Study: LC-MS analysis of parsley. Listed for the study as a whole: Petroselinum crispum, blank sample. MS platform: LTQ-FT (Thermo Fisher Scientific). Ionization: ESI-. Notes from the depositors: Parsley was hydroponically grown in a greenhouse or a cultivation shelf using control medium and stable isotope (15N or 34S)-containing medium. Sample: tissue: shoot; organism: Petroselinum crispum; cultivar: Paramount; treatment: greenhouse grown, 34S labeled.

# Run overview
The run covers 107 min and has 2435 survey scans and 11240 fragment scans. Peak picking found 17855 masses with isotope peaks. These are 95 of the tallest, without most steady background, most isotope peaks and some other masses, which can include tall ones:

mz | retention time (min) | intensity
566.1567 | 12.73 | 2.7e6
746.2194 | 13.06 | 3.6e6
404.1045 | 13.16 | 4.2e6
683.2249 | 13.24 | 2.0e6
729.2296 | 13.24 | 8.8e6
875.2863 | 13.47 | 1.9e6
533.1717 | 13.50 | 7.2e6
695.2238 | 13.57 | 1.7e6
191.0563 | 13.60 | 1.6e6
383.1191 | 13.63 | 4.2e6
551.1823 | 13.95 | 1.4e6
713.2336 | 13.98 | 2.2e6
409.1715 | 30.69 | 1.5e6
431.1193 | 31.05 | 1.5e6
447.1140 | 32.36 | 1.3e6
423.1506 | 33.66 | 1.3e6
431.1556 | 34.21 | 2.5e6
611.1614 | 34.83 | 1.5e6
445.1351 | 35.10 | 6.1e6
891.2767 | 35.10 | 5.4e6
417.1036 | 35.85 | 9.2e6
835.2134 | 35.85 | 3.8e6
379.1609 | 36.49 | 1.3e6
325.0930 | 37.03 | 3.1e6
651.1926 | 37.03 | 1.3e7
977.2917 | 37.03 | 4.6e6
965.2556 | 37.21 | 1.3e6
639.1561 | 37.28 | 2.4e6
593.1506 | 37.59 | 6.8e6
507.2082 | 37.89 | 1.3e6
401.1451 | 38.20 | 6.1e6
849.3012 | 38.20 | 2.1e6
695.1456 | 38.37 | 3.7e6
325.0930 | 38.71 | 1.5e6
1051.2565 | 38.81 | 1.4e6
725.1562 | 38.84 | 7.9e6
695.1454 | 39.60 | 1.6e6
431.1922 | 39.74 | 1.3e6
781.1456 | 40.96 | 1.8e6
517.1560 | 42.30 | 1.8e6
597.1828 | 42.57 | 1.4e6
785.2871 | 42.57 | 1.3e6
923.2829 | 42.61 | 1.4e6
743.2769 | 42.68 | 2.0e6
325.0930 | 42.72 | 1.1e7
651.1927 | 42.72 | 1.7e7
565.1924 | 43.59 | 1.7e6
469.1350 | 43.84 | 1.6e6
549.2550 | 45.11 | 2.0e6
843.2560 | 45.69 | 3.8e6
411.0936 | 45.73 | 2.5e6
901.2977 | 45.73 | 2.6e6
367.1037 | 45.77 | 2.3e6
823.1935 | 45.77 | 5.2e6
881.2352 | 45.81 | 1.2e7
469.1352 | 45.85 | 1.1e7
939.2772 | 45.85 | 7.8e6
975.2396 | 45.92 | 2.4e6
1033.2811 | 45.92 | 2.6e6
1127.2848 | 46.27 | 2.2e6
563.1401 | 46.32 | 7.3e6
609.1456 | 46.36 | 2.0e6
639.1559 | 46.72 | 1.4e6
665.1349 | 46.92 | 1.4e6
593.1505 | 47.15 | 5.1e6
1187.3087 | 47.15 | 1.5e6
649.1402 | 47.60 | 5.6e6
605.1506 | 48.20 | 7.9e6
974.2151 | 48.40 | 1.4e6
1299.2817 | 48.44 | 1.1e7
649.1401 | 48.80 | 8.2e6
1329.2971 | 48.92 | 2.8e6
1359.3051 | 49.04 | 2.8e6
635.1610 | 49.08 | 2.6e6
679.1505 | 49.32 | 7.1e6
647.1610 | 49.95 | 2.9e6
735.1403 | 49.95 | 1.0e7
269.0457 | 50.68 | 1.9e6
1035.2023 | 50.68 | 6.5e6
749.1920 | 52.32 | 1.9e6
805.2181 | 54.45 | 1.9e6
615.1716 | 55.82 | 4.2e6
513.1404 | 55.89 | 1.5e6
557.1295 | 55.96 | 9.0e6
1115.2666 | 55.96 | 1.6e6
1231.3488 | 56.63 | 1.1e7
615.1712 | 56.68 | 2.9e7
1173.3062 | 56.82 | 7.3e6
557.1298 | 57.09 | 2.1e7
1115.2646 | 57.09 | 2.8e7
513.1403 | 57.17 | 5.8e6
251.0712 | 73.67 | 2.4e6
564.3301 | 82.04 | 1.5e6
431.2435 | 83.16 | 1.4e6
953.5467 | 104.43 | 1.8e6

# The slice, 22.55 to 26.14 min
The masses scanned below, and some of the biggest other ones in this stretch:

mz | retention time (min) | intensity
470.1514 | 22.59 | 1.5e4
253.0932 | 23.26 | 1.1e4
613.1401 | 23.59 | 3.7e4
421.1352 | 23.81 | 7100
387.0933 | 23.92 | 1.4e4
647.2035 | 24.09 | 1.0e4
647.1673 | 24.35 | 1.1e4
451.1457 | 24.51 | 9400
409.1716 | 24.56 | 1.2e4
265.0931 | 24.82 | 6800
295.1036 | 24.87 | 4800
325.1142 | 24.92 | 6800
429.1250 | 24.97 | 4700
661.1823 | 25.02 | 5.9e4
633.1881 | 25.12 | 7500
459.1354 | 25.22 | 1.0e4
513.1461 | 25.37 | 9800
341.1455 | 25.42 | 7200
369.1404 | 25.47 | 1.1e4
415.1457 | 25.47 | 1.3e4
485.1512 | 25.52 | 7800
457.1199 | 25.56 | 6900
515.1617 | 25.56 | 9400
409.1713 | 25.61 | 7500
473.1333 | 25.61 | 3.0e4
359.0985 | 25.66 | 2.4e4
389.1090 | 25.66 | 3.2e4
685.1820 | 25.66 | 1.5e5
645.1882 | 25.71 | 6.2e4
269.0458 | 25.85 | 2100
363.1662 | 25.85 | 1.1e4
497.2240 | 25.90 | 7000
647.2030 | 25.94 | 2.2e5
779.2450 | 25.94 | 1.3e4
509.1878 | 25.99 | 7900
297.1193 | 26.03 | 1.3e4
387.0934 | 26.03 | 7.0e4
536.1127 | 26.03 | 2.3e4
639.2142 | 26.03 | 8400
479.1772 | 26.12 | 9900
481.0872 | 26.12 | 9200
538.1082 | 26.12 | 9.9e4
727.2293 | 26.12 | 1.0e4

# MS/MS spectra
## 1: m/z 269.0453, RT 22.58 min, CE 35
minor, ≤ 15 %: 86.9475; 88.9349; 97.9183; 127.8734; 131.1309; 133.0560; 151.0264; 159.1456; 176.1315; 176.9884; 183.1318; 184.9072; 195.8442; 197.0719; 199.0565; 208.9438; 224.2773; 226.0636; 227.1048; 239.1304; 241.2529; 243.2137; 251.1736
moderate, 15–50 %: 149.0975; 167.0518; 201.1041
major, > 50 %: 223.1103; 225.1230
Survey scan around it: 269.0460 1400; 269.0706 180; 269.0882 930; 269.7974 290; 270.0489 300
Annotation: Best ion formula, uncertain: C15H9O5-. Some main peaks are unassigned, so the spectrum may be mixed. The spectrum may be mixed.

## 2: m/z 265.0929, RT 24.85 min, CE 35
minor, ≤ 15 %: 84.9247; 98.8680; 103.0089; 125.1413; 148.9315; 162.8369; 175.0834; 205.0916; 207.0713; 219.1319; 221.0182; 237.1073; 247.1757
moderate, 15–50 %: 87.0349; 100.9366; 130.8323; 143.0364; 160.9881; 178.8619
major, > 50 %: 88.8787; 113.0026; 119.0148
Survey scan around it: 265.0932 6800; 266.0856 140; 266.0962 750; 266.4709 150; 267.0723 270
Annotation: Best ion formula, uncertain: C10H17O8-. Another ion of the same compound would help confirm this. Some main peaks are unassigned, so the spectrum may be mixed.

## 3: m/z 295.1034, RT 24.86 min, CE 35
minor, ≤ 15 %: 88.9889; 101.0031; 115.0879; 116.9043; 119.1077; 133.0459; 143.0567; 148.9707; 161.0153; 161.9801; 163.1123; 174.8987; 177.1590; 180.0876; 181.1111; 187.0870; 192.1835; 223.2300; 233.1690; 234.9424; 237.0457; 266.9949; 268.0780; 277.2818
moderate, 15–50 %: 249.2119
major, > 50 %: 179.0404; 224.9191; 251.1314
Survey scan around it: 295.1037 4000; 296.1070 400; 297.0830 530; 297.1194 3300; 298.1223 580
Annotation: No confident formula. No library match.

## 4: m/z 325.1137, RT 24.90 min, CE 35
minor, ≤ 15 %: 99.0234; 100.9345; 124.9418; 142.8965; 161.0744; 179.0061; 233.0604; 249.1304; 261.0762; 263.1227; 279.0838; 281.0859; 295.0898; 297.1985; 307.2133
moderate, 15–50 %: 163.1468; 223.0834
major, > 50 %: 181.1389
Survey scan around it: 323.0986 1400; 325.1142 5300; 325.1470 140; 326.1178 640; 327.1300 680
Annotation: Best ion formula, uncertain: C12H21O10-. A better scan would help confirm this. Some main peaks are unassigned, so the spectrum may be mixed.

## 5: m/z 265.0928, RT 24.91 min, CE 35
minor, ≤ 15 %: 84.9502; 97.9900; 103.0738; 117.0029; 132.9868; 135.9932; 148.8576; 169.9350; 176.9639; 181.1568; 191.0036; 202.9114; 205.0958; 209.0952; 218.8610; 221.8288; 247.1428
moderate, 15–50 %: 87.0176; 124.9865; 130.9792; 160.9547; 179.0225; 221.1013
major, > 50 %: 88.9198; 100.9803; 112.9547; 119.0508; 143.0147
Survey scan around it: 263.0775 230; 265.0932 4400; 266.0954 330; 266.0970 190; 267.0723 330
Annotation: Best ion formula, uncertain: C10H17O8-. Some main peaks are unassigned, so the spectrum may be mixed.

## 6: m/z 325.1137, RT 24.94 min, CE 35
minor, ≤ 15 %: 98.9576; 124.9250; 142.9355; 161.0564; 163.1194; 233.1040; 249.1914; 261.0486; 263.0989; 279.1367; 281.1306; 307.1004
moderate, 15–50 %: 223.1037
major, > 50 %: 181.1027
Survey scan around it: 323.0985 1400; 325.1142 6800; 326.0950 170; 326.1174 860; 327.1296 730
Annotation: Best ion formula, uncertain: C12H21O10-. A better scan would help confirm this. Some main peaks are unassigned, so the spectrum may be mixed.

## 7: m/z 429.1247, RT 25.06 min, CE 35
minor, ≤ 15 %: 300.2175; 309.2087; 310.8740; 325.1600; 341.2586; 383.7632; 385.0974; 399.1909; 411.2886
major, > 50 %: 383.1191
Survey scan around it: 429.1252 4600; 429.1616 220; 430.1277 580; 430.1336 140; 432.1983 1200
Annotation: Best ion formula, uncertain: C15H25O14-. Confidence 0.65.
Peak assignments:
383.1191 C14H23O12- loss of CH2O2

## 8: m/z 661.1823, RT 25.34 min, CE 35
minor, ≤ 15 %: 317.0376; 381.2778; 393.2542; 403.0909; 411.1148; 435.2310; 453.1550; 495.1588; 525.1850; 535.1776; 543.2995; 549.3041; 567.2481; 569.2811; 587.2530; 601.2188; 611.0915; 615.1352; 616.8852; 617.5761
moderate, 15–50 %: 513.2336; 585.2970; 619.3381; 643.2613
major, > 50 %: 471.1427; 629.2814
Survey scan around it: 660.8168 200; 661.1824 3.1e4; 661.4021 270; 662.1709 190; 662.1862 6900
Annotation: Best ion formula, uncertain: C22H36F3O19-. Another ion of the same compound would help confirm this. Some main peaks are unassigned, so the spectrum may be mixed.

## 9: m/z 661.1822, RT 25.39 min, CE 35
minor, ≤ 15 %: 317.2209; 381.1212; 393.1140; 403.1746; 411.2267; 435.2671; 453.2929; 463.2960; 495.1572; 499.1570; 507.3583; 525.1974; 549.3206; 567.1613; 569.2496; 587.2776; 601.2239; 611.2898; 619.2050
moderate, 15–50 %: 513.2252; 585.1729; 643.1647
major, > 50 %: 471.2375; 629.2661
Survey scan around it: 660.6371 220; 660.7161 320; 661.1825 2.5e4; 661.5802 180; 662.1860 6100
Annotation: Best ion formula, uncertain: C22H36F3O19-. Another ion of the same compound would help confirm this. Some main peaks are unassigned, so the spectrum may be mixed.

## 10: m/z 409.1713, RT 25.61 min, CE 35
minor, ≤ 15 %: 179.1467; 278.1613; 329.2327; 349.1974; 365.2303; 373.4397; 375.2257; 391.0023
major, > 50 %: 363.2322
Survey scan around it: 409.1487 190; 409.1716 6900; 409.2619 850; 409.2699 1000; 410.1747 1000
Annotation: Best ion formula, uncertain: C17H29O11-. A better scan would help confirm this. Some main peaks are unassigned, so the spectrum may be mixed.

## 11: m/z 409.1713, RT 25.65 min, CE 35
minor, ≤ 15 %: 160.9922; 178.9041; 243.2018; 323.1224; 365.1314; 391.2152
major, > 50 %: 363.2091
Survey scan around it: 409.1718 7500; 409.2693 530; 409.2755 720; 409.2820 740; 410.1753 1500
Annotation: Best ion formula, uncertain: C17H29O11-. A better scan would help confirm this. Some main peaks are unassigned, so the spectrum may be mixed.

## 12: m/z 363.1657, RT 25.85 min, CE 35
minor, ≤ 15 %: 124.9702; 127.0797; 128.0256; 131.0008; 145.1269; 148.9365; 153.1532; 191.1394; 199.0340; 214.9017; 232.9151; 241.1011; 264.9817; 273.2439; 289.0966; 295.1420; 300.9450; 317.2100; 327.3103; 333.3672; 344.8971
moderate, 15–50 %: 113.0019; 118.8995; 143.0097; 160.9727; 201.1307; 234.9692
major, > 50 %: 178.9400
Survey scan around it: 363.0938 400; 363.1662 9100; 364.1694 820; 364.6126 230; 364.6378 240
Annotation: Best ion formula, uncertain: C16H27O9-. Another ion of the same compound would help confirm this. Some main peaks are unassigned, so the spectrum may be mixed.

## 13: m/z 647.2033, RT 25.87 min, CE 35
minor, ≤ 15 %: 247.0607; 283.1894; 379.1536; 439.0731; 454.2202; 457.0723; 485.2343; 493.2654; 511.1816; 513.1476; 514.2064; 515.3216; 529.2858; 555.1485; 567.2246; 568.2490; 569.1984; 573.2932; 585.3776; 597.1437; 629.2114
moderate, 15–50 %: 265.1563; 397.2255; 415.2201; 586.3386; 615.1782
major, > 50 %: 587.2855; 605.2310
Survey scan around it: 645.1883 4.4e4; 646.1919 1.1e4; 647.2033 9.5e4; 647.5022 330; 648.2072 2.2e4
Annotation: Best ion formula, uncertain: C24H39O20-. A better scan would help confirm this. Some main peaks are unassigned, so the spectrum may be mixed.

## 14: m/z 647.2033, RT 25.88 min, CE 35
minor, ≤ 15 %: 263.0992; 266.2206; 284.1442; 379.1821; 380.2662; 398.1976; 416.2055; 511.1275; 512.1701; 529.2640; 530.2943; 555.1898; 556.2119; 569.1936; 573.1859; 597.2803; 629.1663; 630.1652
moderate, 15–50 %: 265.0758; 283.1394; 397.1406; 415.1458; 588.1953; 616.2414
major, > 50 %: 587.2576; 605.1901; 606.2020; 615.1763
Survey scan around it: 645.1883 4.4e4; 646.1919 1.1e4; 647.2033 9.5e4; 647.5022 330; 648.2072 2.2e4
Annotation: Best ion formula, uncertain: C24H39O20-. A better scan would help confirm this.

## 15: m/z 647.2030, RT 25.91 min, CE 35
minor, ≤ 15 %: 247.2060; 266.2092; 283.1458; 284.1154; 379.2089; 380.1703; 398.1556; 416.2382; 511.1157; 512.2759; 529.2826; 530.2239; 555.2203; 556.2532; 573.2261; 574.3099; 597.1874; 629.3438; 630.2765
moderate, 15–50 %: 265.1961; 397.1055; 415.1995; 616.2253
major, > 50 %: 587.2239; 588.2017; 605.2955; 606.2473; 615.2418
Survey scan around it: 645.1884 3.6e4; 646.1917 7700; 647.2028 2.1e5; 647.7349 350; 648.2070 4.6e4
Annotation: Best ion formula, uncertain: C24H39O20-. A better scan would help confirm this. Some main peaks are unassigned, so the spectrum may be mixed.

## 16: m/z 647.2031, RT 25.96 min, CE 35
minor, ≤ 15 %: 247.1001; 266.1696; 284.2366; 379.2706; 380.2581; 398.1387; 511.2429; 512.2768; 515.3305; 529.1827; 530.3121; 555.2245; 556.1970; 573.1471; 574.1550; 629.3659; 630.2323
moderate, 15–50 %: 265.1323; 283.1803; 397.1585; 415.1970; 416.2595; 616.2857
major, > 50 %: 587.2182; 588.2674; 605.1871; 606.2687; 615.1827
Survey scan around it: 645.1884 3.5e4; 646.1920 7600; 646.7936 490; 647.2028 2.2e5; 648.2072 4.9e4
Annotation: Best ion formula, uncertain: C24H39O20-. A better scan would help confirm this. Some main peaks are unassigned, so the spectrum may be mixed.

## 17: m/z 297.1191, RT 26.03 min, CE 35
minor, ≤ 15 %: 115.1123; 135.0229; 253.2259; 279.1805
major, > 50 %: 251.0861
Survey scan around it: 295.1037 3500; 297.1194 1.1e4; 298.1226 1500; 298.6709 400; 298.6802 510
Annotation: Best ion formula, uncertain: C11H21O9-. A better scan would help confirm this. Some main peaks are unassigned, so the spectrum may be mixed.

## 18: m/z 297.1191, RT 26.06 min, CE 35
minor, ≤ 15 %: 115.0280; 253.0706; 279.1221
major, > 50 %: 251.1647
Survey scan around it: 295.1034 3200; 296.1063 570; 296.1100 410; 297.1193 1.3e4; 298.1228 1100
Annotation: Best ion formula, uncertain: C11H21O9-. A better scan would help confirm this. Some main peaks are unassigned, so the spectrum may be mixed.

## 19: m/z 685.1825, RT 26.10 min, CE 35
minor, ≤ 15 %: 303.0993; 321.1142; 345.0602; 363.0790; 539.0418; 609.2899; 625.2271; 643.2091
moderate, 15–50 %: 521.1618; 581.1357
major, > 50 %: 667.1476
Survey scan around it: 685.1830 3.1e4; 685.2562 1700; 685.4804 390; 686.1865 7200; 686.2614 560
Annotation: Tentative formulas, best first: C20H38N4O20P-, score 0.70. Under C20H38N4O20P-: assigned ions: 581.1357 C16H30N4O17P-, 539.0418 C13H20N2O19P-. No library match.

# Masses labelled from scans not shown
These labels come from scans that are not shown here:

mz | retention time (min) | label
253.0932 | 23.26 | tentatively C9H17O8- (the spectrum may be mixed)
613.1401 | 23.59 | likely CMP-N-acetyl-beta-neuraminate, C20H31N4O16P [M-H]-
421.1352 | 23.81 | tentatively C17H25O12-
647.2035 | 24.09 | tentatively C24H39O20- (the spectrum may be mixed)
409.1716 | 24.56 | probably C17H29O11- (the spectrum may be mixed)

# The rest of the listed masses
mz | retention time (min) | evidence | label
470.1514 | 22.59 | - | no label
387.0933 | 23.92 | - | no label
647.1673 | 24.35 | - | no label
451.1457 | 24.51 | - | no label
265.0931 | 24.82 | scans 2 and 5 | tentatively C10H17O8- (the spectrum may be mixed)
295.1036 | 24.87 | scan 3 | no label
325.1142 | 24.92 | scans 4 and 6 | tentatively C12H21O10- (the spectrum may be mixed)
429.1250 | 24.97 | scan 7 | tentatively C15H25O14-
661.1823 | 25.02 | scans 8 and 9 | tentatively C22H36F3O19- (the spectrum may be mixed)
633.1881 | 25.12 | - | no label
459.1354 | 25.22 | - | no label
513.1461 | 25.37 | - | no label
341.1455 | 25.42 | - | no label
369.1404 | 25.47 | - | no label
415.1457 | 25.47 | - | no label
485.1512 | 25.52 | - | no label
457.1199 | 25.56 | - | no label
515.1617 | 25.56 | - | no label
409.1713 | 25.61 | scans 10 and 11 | tentatively C17H29O11- (the spectrum may be mixed)
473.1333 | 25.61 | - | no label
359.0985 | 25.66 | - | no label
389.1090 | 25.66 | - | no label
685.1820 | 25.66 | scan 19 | no label
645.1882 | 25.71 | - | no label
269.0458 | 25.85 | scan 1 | tentatively C15H9O5- (the spectrum may be mixed)
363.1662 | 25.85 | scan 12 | tentatively C16H27O9- (the spectrum may be mixed)
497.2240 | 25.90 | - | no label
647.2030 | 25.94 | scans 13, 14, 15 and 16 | tentatively C24H39O20- (the spectrum may be mixed)
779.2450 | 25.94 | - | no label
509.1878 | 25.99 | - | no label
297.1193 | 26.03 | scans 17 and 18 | tentatively C11H21O9- (the spectrum may be mixed)
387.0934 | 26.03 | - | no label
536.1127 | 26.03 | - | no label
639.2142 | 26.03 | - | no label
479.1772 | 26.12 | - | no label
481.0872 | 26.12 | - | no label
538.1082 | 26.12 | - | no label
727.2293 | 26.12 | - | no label